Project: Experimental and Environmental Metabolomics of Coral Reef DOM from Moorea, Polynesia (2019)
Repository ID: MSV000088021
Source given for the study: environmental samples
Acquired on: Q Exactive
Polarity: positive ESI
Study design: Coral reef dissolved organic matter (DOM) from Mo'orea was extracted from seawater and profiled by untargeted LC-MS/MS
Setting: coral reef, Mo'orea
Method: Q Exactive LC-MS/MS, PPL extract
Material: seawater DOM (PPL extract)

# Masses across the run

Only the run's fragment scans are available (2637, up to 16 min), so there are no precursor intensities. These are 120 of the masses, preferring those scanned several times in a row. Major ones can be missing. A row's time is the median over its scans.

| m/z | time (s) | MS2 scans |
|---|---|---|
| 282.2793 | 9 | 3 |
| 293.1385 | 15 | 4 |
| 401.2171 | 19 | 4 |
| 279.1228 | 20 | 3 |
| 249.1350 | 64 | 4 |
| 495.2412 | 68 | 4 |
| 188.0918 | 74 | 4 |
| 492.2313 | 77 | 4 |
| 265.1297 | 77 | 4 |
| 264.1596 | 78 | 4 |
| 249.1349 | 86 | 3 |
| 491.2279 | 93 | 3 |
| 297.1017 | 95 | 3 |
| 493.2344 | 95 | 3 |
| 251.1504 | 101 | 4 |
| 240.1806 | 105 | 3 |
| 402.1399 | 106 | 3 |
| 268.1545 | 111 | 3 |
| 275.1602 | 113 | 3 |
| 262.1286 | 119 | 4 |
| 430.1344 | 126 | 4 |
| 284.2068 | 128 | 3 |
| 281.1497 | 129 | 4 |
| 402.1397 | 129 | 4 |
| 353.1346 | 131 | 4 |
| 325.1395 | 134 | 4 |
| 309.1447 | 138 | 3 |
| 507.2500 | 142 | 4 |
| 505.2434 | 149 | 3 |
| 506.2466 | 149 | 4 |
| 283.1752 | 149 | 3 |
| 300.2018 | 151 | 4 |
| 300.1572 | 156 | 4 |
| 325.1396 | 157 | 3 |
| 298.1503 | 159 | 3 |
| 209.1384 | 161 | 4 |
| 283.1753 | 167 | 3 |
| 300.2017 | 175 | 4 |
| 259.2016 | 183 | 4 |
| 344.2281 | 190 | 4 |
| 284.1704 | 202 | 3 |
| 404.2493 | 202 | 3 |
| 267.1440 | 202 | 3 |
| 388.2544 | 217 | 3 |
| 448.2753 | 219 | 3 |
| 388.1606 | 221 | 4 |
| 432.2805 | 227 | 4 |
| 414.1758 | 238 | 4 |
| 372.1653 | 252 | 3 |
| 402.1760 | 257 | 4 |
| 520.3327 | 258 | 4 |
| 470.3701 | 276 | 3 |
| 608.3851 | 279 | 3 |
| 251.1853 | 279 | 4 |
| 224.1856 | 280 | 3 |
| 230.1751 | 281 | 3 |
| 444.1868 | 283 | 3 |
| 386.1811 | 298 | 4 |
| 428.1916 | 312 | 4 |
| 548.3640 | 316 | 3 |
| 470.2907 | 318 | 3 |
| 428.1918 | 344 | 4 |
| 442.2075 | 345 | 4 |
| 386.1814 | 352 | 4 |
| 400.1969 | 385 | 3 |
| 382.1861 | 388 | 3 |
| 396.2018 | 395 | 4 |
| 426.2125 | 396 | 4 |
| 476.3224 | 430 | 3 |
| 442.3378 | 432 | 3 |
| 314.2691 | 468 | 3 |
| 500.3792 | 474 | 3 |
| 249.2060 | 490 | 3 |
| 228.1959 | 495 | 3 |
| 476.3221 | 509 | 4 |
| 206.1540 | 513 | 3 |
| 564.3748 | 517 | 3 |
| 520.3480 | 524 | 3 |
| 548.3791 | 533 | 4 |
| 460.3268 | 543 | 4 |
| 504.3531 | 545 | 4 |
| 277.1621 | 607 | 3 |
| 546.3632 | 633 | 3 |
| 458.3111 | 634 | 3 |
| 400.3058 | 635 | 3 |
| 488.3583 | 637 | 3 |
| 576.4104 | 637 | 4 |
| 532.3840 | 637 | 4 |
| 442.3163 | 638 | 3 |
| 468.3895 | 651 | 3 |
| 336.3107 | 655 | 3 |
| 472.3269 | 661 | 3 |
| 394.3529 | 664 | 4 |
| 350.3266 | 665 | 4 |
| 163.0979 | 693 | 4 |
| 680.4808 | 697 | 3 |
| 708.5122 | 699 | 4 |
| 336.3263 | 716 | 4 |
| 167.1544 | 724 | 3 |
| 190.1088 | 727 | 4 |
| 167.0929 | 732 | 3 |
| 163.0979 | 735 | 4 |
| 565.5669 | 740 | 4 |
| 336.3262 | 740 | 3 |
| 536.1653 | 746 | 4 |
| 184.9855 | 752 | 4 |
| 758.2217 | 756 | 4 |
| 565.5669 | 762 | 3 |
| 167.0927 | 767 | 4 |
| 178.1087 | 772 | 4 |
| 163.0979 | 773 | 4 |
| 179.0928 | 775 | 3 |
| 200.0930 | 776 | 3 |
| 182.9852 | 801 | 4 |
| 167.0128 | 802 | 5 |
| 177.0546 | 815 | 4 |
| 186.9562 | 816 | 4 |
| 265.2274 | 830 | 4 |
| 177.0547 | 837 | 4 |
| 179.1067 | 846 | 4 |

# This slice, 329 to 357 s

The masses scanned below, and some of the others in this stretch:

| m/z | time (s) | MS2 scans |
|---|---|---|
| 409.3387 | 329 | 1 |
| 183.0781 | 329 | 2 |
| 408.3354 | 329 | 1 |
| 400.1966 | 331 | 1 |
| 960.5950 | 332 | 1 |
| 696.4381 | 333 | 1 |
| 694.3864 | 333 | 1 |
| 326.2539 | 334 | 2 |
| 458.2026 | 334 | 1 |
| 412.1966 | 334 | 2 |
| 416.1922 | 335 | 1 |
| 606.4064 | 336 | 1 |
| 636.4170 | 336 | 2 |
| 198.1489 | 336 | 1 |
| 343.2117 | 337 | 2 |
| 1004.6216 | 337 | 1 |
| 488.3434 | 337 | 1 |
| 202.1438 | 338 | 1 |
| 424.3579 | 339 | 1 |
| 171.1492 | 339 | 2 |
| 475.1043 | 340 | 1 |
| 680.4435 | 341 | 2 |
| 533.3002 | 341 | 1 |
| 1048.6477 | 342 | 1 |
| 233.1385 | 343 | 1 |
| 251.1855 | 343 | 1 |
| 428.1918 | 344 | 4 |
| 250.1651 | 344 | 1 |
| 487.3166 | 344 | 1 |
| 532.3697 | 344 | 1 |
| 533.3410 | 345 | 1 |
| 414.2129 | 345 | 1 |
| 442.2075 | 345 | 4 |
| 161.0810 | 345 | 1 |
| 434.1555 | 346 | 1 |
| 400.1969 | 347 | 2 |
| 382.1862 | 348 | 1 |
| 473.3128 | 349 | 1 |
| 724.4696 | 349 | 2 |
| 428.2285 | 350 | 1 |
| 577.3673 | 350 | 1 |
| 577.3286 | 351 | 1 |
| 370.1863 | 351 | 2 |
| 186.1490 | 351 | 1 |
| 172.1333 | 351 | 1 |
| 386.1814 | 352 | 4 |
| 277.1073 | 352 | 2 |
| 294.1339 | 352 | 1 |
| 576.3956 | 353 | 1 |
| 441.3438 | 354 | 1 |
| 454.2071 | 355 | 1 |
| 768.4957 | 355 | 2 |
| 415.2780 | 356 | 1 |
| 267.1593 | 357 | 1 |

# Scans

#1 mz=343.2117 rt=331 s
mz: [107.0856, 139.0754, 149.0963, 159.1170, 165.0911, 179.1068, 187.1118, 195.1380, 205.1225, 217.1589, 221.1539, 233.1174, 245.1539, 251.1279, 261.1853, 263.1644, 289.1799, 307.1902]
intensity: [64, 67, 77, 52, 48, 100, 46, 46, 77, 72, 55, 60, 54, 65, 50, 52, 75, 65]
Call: The ion is C18H31O6+.
Assigned peaks:
- 307.1902: C18H27O4+ (loss of 2 H2O)
- 289.1799: C18H25O3+ (loss of 3 H2O)
- 263.1644: C16H23O3+
- 261.1853: C17H25O2+
- 245.1539: C16H21O2+
- 221.1539: C14H21O2+
- 217.1589: C15H21O+
- 195.1380: C12H19O2+
- 187.1118: C13H15O+
- 179.1068: C11H15O2+
- 165.0911: C10H13O2+
- 159.1170: C12H15+
- 149.0963: C10H13O+
- 139.0754: C8H11O2+
- 107.0856: C8H11+

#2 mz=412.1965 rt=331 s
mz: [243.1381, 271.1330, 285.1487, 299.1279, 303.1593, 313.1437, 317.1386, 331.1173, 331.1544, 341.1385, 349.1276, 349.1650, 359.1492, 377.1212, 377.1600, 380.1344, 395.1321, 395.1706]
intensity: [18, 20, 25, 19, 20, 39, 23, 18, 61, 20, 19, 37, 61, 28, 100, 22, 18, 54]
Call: Likely formula C20H26O8 ([M+NH4]+, ion C20H30NO8+).
Assigned peaks:
- 395.1706: C20H27O8+ (loss of NH3)
- 377.1600: C20H25O7+ (loss of H2O + NH3)
- 359.1492: C20H23O6+ (loss of 2 H2O + NH3)
- 349.1650: C19H25O6+ (loss of CH5NO2)
- 349.1276: C18H21O7+
- 341.1385: C20H21O5+
- 331.1544: C19H23O5+
- 331.1173: C18H19O6+
- 317.1386: C18H21O5+
- 313.1437: C19H21O4+
- 303.1593: C18H23O4+
- 299.1279: C18H19O4+
- 285.1487: C18H21O3+
- 271.1330: C17H19O3+
- 243.1381: C16H19O2+

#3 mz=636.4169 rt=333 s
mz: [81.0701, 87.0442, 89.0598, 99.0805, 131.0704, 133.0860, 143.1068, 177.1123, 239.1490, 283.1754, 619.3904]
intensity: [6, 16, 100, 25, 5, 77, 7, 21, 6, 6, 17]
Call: Likely formula C28H58O14 ([M+NH4]+, ion C28H62NO14+).
Assigned peaks:
- 619.3904: C28H59O14+ (loss of NH3)
- 283.1754: C12H27O7+
- 239.1490: C10H23O6+
- 177.1123: C8H17O4+
- 143.1068: C8H15O2+
- 133.0860: C6H13O3+
- 131.0704: C6H11O3+
- 99.0805: C6H11O+
- 89.0598: C4H9O2+
- 87.0442: C4H7O2+
- 81.0701: C6H9+

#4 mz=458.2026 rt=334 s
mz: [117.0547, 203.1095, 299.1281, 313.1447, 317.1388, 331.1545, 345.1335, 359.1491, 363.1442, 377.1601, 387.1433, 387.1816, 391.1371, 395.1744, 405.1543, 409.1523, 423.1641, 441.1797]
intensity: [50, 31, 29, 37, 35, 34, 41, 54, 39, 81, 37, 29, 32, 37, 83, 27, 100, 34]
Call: Likely formula C21H28O10 ([M+NH4]+, ion C21H32NO10+).
Assigned peaks:
- 423.1641: C21H27O9+ (loss of H2O + NH3)
- 405.1543: C21H25O8+ (loss of 2 H2O + NH3)
- 387.1433: C21H23O7+
- 377.1601: C20H25O7+
- 363.1442: C19H23O7+
- 359.1491: C20H23O6+
- 345.1335: C19H21O6+
- 331.1545: C19H23O5+
- 317.1388: C18H21O5+
- 313.1447: C19H21O4+
- 299.1281: C18H19O4+
- 117.0547: C5H9O3+

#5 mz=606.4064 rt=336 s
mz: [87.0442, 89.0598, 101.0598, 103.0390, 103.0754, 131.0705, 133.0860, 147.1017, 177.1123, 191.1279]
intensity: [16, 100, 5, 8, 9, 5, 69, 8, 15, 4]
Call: Likely formula C27H56O13 ([M+NH4]+, ion C27H60NO13+). Class: Organooxygen compounds.
Assigned peaks:
- 191.1279: C9H19O4+
- 177.1123: C8H17O4+
- 147.1017: C7H15O3+
- 133.0860: C6H13O3+
- 131.0705: C6H11O3+
- 103.0754: C5H11O2+
- 103.0390: C4H7O3+
- 101.0598: C5H9O2+
- 89.0598: C4H9O2+
- 87.0442: C4H7O2+

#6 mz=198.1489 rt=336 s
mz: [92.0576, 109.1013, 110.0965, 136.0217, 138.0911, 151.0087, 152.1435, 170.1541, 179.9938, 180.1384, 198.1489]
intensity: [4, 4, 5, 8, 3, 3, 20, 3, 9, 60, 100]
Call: The ion is C11H20NO2+.
Assigned peaks:
- 198.1489: C11H20NO2+ (precursor)
- 180.1384: C11H18NO+ (loss of H2O)
- 170.1541: C10H20NO+ (loss of CO)
- 152.1435: C10H18N+ (loss of CH2O2)
- 138.0911: C8H12NO+ (loss of C3H8O)
- 110.0965: C7H12N+ (loss of C4H8O2)
- 109.1013: C8H13+ (loss of C3H7NO2)

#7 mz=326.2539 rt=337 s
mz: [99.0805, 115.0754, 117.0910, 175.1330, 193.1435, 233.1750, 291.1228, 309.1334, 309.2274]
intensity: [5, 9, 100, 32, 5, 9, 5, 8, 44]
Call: Likely formula C15H32O6 ([M+NH4]+, ion C15H36NO6+). Class: Organooxygen compounds.
Assigned peaks:
- 309.2274: C15H33O6+ (loss of NH3)
- 233.1750: C12H25O4+
- 193.1435: C9H21O4+
- 175.1330: C9H19O3+
- 117.0910: C6H13O2+
- 115.0754: C6H11O2+
- 99.0805: C6H11O+

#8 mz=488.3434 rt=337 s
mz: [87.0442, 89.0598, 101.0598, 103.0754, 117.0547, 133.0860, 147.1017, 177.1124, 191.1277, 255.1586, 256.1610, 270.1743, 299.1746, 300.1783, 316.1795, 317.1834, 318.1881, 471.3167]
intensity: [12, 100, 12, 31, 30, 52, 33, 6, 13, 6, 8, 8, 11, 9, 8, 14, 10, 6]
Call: Likely formula C22H46O10 ([M+NH4]+, ion C22H50NO10+). Class: Organooxygen compounds.
Assigned peaks:
- 471.3167: C22H47O10+ (loss of NH3)
- 255.1586: C14H23O4+
- 191.1277: C9H19O4+
- 177.1124: C8H17O4+
- 147.1017: C7H15O3+
- 133.0860: C6H13O3+
- 117.0547: C5H9O3+
- 103.0754: C5H11O2+
- 101.0598: C5H9O2+
- 89.0598: C4H9O2+
- 87.0442: C4H7O2+

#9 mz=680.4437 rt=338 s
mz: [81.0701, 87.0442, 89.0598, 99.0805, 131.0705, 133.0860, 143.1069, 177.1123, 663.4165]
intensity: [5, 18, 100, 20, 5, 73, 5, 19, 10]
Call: Likely formula C30H62O15 ([M+NH4]+, ion C30H66NO15+). Class: Organooxygen compounds.
Assigned peaks:
- 663.4165: C30H63O15+ (loss of NH3)
- 177.1123: C8H17O4+
- 143.1069: C8H15O2+
- 133.0860: C6H13O3+
- 131.0705: C6H11O3+
- 99.0805: C6H11O+
- 89.0598: C4H9O2+
- 87.0442: C4H7O2+
- 81.0701: C6H9+
Ranked candidates for C30H62O15 [M+NH4]+:
- 0.43 CCOCCOCCOCCOCCOCCOCCOCCOCCOCCOCCOCCOCCOCCOCCO
- 0.17 OCCOCCOCCOCCOCCOCCOCCCCOCCOCCOCCOCCOCCOCCOCCO
- 0.40 something else

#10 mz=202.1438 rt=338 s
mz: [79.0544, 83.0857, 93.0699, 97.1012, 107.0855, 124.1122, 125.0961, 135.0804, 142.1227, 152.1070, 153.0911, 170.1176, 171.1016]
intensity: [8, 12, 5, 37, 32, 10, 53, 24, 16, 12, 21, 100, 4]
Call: The ion is C10H20NO3+. Class: Fatty Acyls.
Assigned peaks:
- 171.1016: C9H15O3+ (loss of CH5N)
- 170.1176: C9H16NO2+ (loss of CH4O)
- 153.0911: C9H13O2+
- 152.1070: C9H14NO+
- 142.1227: C8H16NO+ (loss of C2H4O2)
- 135.0804: C9H11O+
- 125.0961: C8H13O+ (loss of C2H7NO2)
- 124.1122: C8H14N+ (loss of C2H6O3)
- 107.0855: C8H11+
- 97.1012: C7H13+
- 93.0699: C7H9+
- 83.0857: C6H11+
- 79.0544: C6H7+

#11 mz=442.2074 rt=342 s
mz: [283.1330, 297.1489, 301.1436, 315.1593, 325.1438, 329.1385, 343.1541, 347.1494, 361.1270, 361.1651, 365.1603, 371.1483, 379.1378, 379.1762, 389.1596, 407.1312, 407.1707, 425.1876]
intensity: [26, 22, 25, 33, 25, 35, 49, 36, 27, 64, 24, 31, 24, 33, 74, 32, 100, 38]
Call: Likely formula C21H28O9 ([M+NH4]+, ion C21H32NO9+).
Assigned peaks:
- 407.1707: C21H27O8+ (loss of H2O + NH3)
- 389.1596: C21H25O7+ (loss of 2 H2O + NH3)
- 379.1762: C20H27O7+ (loss of CH5NO2)
- 379.1378: C19H23O8+
- 371.1483: C21H23O6+
- 365.1603: C19H25O7+ (loss of C2H7NO2)
- 361.1651: C20H25O6+
- 347.1494: C19H23O6+
- 343.1541: C20H23O5+
- 329.1385: C19H21O5+
- 325.1438: C20H21O4+
- 315.1593: C19H23O4+
- 301.1436: C18H21O4+
- 297.1489: C19H21O3+
- 283.1330: C18H19O3+

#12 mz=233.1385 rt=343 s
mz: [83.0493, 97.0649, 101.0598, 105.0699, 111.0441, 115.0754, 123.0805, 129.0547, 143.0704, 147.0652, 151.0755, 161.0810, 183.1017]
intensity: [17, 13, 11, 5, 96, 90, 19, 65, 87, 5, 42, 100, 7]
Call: Likely formula C11H20O5 ([M+H]+, ion C11H21O5+). Class: Hydroxy acids and derivatives.
Assigned peaks:
- 183.1017: C10H15O3+
- 161.0810: C7H13O4+ (loss of C4H8O)
- 151.0755: C9H11O2+
- 147.0652: C6H11O4+ (loss of C5H10O)
- 143.0704: C7H11O3+ (loss of C4H10O2)
- 129.0547: C6H9O3+
- 123.0805: C8H11O+
- 115.0754: C6H11O2+
- 111.0441: C6H7O2+
- 105.0699: C8H9+
- 101.0598: C5H9O2+
- 97.0649: C6H9O+
- 83.0493: C5H7O+
Ranked candidates for C11H20O5 [M+H]+:
- 0.15 6-O-(4-hydroxybutyl) 1-O-methyl hexanedioate, COC(=O)CCCCC(=O)OCCCCO
- 0.09 7-(4-hydroxybutoxy)-7-oxoheptanoic acid, O=C(O)CCCCCC(=O)OCCCCO
- 0.04 7-(3-hydroxybutoxy)-7-oxoheptanoic acid, CC(O)CCOC(=O)CCCCCC(=O)O
- 0.72 something else

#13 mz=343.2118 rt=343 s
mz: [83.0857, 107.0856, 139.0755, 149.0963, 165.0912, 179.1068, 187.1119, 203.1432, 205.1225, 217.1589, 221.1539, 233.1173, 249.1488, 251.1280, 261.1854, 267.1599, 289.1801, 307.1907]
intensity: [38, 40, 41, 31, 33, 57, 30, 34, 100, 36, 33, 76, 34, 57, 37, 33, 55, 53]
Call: Ion formula probably C18H31O6+.
Assigned peaks:
- 307.1907: C18H27O4+ (loss of 2 H2O)
- 289.1801: C18H25O3+ (loss of 3 H2O)
- 267.1599: C15H23O4+ (loss of C3H8O2)
- 261.1854: C17H25O2+
- 249.1488: C15H21O3+
- 221.1539: C14H21O2+
- 217.1589: C15H21O+
- 187.1119: C13H15O+
- 179.1068: C11H15O2+
- 165.0912: C10H13O2+
- 149.0963: C10H13O+
- 139.0755: C8H11O2+
- 107.0856: C8H11+
- 83.0857: C6H11+

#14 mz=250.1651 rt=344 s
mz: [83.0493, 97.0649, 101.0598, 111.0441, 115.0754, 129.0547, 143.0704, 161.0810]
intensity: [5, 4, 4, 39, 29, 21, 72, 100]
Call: Appears at about the same time as scan 12, and the two masses fit one molecule, C11H20O5, as [M+H]+ there and [M+NH4]+ here. So this ion is probably C11H24NO5+.
Assigned peaks:
- 161.0810: C7H13O4+ (loss of C4H11NO)
- 129.0547: C6H9O3+
- 115.0754: C6H11O2+
- 111.0441: C6H7O2+
- 101.0598: C5H9O2+
- 97.0649: C6H9O+
- 83.0493: C5H7O+

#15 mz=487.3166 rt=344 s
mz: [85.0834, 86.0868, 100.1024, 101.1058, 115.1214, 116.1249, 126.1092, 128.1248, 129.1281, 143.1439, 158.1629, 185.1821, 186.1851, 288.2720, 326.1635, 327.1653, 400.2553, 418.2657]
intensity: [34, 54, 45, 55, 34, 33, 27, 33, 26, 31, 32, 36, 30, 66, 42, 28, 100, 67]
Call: By mass alone: 129.1281 C8H17O+.

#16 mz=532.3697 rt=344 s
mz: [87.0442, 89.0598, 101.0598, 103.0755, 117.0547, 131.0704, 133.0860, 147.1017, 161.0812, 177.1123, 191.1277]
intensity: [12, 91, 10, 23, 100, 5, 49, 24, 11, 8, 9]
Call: Likely formula C24H50O11 ([M+NH4]+, ion C24H54NO11+). Class: Organooxygen compounds.
Assigned peaks:
- 191.1277: C9H19O4+
- 177.1123: C8H17O4+
- 161.0812: C7H13O4+
- 147.1017: C7H15O3+
- 133.0860: C6H13O3+
- 131.0704: C6H11O3+
- 117.0547: C5H9O3+
- 103.0755: C5H11O2+
- 101.0598: C5H9O2+
- 89.0598: C4H9O2+
- 87.0442: C4H7O2+
Ranked candidates for C24H50O11 [M+NH4]+:
- 0.11 COCCOCCOCCOCCOCCOCCOCCOCCOCCOCCOC(C)C
- 0.89 something else

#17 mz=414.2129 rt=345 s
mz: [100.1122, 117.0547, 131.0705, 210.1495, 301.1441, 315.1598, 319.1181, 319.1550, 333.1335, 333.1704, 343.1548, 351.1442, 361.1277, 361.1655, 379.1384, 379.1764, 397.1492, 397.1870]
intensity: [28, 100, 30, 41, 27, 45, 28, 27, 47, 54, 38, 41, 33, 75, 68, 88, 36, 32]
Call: The ion is C20H32NO8+.
Assigned peaks:
- 397.1870: C20H29O8+ (loss of NH3)
- 379.1764: C20H27O7+ (loss of H2O + NH3)
- 361.1655: C20H25O6+ (loss of 2 H2O + NH3)
- 351.1442: C18H23O7+
- 343.1548: C20H23O5+
- 333.1704: C19H25O5+
- 333.1335: C18H21O6+
- 319.1550: C18H23O5+
- 319.1181: C17H19O6+
- 315.1598: C19H23O4+
- 301.1441: C18H21O4+
- 210.1495: C12H20NO2+
- 131.0705: C6H11O3+
- 117.0547: C5H9O3+

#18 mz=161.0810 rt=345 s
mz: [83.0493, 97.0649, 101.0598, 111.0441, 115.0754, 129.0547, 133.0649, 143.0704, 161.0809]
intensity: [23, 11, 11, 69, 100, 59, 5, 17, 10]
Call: The ion is C7H13O4+.
Assigned peaks:
- 161.0809: C7H13O4+ (precursor)
- 143.0704: C7H11O3+ (loss of H2O)
- 129.0547: C6H9O3+ (loss of CH4O)
- 115.0754: C6H11O2+ (loss of CH2O2)
- 111.0441: C6H7O2+
- 101.0598: C5H9O2+ (loss of C2H4O2)
- 97.0649: C6H9O+ (loss of CH2O2 + H2O)
- 83.0493: C5H7O+ (loss of C2H6O3)

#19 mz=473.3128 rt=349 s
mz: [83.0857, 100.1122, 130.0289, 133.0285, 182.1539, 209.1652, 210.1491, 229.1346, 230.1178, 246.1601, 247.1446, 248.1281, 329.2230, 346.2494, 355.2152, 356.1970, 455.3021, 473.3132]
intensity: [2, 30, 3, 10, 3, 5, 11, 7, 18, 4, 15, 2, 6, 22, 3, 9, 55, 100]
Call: Likely formula C26H40N4O4 ([M+H]+, ion C26H41N4O4+).
Assigned peaks:
- 473.3132: C26H41N4O4+ (precursor)
- 455.3021: C26H39N4O3+ (loss of H2O)
- 356.1970: C20H26N3O3+
- 346.2494: C20H32N3O2+
- 329.2230: C20H29N2O2+
- 248.1281: C14H18NO3+
- 247.1446: C14H19N2O2+
- 246.1601: C14H20N3O+
- 230.1178: C14H16NO2+
- 229.1346: C14H17N2O+
- 210.1491: C12H20NO2+
- 209.1652: C12H21N2O+
- 182.1539: C11H20NO+
- 133.0285: C8H5O2+
- 100.1122: C6H14N+
- 83.0857: C6H11+

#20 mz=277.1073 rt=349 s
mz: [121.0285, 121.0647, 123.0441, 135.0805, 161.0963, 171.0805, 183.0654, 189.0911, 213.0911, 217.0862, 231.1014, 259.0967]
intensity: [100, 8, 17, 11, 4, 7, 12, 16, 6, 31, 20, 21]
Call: The ion is C15H17O5+.
Assigned peaks:
- 259.0967: C15H15O4+ (loss of H2O)
- 231.1014: C14H15O3+ (loss of CH2O2)
- 217.0862: C13H13O3+ (loss of C2H4O2)
- 213.0911: C14H13O2+ (loss of CH2O2 + H2O)
- 189.0911: C12H13O2+ (loss of C3H4O3)
- 183.0654: C9H11O4+ (loss of C6H6O)
- 171.0805: C12H11O+
- 161.0963: C11H13O+
- 135.0805: C9H11O+
- 123.0441: C7H7O2+
- 121.0647: C8H9O+
- 121.0285: C7H5O2+

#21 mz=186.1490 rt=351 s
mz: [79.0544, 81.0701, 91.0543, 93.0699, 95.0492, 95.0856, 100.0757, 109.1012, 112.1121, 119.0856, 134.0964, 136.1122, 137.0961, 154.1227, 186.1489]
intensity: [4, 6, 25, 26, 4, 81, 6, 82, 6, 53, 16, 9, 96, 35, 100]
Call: The ion is C10H20NO2+.
Assigned peaks:
- 186.1489: C10H20NO2+ (precursor)
- 154.1227: C9H16NO+ (loss of CH4O)
- 137.0961: C9H13O+
- 136.1122: C9H14N+
- 134.0964: C9H12N+
- 119.0856: C9H11+
- 112.1121: C7H14N+ (loss of C3H6O2)
- 109.1012: C8H13+ (loss of C2H7NO2)
- 100.0757: C5H10NO+ (loss of C5H10O)
- 95.0856: C7H11+ (loss of C3H9NO2)
- 95.0492: C6H7O+
- 93.0699: C7H9+
- 91.0543: C7H7+
- 81.0701: C6H9+
- 79.0544: C6H7+

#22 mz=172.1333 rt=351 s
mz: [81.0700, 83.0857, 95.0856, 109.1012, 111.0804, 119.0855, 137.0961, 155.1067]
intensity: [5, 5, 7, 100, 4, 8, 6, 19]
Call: Likely formula C9H14O2 ([M+NH4]+, ion C9H18NO2+).
Assigned peaks:
- 155.1067: C9H15O2+ (loss of NH3)
- 137.0961: C9H13O+ (loss of H2O + NH3)
- 119.0855: C9H11+ (loss of 2 H2O + NH3)
- 111.0804: C7H11O+ (loss of C2H7NO)
- 109.1012: C8H13+ (loss of CH5NO2)
- 95.0856: C7H11+ (loss of C2H7NO2)
- 83.0857: C6H11+ (loss of C3H7NO2)
- 81.0700: C6H9+ (loss of C3H9NO2)

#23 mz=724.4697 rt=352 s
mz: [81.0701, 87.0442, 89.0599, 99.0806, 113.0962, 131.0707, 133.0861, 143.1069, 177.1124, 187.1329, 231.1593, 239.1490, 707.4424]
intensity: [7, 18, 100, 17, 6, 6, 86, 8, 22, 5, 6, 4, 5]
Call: Likely formula C32H66O16 ([M+NH4]+, ion C32H70NO16+). Class: Organooxygen compounds.
Assigned peaks:
- 707.4424: C32H67O16+ (loss of NH3)
- 239.1490: C10H23O6+
- 231.1593: C12H23O4+
- 187.1329: C10H19O3+
- 177.1124: C8H17O4+
- 143.1069: C8H15O2+
- 133.0861: C6H13O3+
- 131.0707: C6H11O3+
- 113.0962: C7H13O+
- 99.0806: C6H11O+
- 89.0599: C4H9O2+
- 87.0442: C4H7O2+
- 81.0701: C6H9+

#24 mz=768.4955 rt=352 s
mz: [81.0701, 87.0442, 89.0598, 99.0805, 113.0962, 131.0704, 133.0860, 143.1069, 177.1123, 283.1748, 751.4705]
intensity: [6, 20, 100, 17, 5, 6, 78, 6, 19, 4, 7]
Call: Likely formula C34H70O17 ([M+NH4]+, ion C34H74NO17+). Class: Organooxygen compounds.
Assigned peaks:
- 751.4705: C34H71O17+ (loss of NH3)
- 283.1748: C12H27O7+
- 177.1123: C8H17O4+
- 143.1069: C8H15O2+
- 133.0860: C6H13O3+
- 131.0704: C6H11O3+
- 113.0962: C7H13O+
- 99.0805: C6H11O+
- 89.0598: C4H9O2+
- 87.0442: C4H7O2+
- 81.0701: C6H9+
Ranked candidates for C34H70O17 [M+NH4]+:
- 0.07 CCC(CO)(COCCOCCOCCOCCOCCOCCOCCO)COCCOCCOCCOCCOCCOCCOCCO (in silico)
- 0.04 CCC(COCCOCCOCCOCCO)(COCCOCCOCCOCCOCCO)COCCOCCOCCOCCOCCO (in silico)
- 0.89 something else

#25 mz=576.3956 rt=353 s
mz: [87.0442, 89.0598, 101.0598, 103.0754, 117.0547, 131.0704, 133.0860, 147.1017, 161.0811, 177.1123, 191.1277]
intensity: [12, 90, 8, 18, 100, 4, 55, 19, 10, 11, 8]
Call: Likely formula C26H54O12 ([M+NH4]+, ion C26H58NO12+). Class: Organooxygen compounds.
Assigned peaks:
- 191.1277: C9H19O4+
- 177.1123: C8H17O4+
- 161.0811: C7H13O4+
- 147.1017: C7H15O3+
- 133.0860: C6H13O3+
- 131.0704: C6H11O3+
- 117.0547: C5H9O3+
- 103.0754: C5H11O2+
- 101.0598: C5H9O2+
- 89.0598: C4H9O2+
- 87.0442: C4H7O2+
Ranked candidates for C26H54O12 [M+NH4]+:
- 0.16 COCCOCCOCCOCCOCCOCCOCCOCCOCCOCCOCCOC(C)C
- 0.08 CCCCOCCOCCOCCOCCOCCOCCOCCOCCOCCOCCOCCO
- 0.76 something else

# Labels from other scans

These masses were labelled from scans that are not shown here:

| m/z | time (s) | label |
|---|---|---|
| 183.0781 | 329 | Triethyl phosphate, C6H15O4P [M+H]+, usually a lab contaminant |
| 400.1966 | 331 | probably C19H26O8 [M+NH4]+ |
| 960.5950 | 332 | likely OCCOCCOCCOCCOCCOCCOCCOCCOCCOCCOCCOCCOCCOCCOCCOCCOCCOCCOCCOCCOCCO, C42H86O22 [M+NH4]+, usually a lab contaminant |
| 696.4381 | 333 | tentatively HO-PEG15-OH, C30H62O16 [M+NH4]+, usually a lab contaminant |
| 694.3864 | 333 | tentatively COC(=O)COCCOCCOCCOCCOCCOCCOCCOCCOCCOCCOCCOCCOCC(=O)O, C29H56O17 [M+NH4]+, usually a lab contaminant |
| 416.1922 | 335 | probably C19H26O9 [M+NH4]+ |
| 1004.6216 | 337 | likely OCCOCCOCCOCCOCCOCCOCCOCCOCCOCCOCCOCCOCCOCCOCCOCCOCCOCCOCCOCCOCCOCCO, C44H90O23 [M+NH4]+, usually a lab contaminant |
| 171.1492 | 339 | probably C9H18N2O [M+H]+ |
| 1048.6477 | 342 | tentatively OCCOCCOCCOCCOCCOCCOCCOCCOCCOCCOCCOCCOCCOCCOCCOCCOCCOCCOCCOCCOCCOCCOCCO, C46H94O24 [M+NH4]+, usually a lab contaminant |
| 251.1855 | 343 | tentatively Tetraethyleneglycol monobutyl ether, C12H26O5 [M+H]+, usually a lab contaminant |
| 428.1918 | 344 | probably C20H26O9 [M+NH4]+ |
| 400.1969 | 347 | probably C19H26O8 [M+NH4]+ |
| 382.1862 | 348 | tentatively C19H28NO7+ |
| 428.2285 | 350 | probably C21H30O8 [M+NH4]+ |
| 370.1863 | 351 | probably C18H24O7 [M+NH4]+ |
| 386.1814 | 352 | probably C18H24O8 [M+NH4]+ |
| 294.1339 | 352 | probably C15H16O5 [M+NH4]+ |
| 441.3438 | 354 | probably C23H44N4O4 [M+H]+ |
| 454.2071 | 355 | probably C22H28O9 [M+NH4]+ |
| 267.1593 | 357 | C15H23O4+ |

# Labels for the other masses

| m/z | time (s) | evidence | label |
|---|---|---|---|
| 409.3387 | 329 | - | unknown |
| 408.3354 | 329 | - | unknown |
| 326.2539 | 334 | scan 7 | probably C15H32O6 [M+NH4]+ |
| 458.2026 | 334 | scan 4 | probably C21H28O10 [M+NH4]+ |
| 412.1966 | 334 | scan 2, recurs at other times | probably C20H26O8 [M+NH4]+ (perhaps background, or a peak's tail) |
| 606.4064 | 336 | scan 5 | probably C27H56O13 [M+NH4]+ |
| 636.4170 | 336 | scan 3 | probably C28H58O14 [M+NH4]+, in a PEG-type series, so probably a contaminant |
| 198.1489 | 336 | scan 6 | C11H20NO2+ |
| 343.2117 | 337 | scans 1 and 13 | C18H31O6+ |
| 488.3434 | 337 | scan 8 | probably C22H46O10 [M+NH4]+ |
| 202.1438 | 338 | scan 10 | C10H20NO3+ |
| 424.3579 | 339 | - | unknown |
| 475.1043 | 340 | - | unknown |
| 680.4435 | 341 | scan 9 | probably C30H62O15 [M+NH4]+, in a PEG-type series, so probably a contaminant |
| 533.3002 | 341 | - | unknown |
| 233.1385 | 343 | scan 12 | probably C11H20O5 [M+H]+ |
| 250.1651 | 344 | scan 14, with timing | probably [M+NH4]+ of the molecule that gives 233.1385 (C11H20O5) |
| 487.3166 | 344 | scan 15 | unknown |
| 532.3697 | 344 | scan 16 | probably C24H50O11 [M+NH4]+ |
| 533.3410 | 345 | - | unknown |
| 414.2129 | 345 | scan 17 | C20H32NO8+ |
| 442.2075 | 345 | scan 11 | probably C21H28O9 [M+NH4]+ |
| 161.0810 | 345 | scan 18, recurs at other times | C7H13O4+ (perhaps background, or a peak's tail) |
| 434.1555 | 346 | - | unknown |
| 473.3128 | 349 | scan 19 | probably C26H40N4O4 [M+H]+ |
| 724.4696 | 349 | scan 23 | probably C32H66O16 [M+NH4]+, in a PEG-type series, so probably a contaminant |
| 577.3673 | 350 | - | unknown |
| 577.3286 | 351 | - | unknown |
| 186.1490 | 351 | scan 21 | C10H20NO2+ |
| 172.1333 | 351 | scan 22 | probably C9H14O2 [M+NH4]+ |
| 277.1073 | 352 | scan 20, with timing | probably [M+H]+ of the molecule that gives 294.1339 (C15H16O5) |
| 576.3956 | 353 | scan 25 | probably C26H54O12 [M+NH4]+ |
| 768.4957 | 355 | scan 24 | probably C34H70O17 [M+NH4]+, in a PEG-type series, so probably a contaminant |
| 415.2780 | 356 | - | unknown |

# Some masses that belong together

- At 343 s, 2 masses probably come from one molecule, C11H20O5: 233.1385 [M+H]+ and 250.1651 [M+NH4]+.
- At 352 s, 2 masses probably come from one molecule, C15H16O5: 294.1339 [M+NH4]+ and 277.1073 [M+H]+.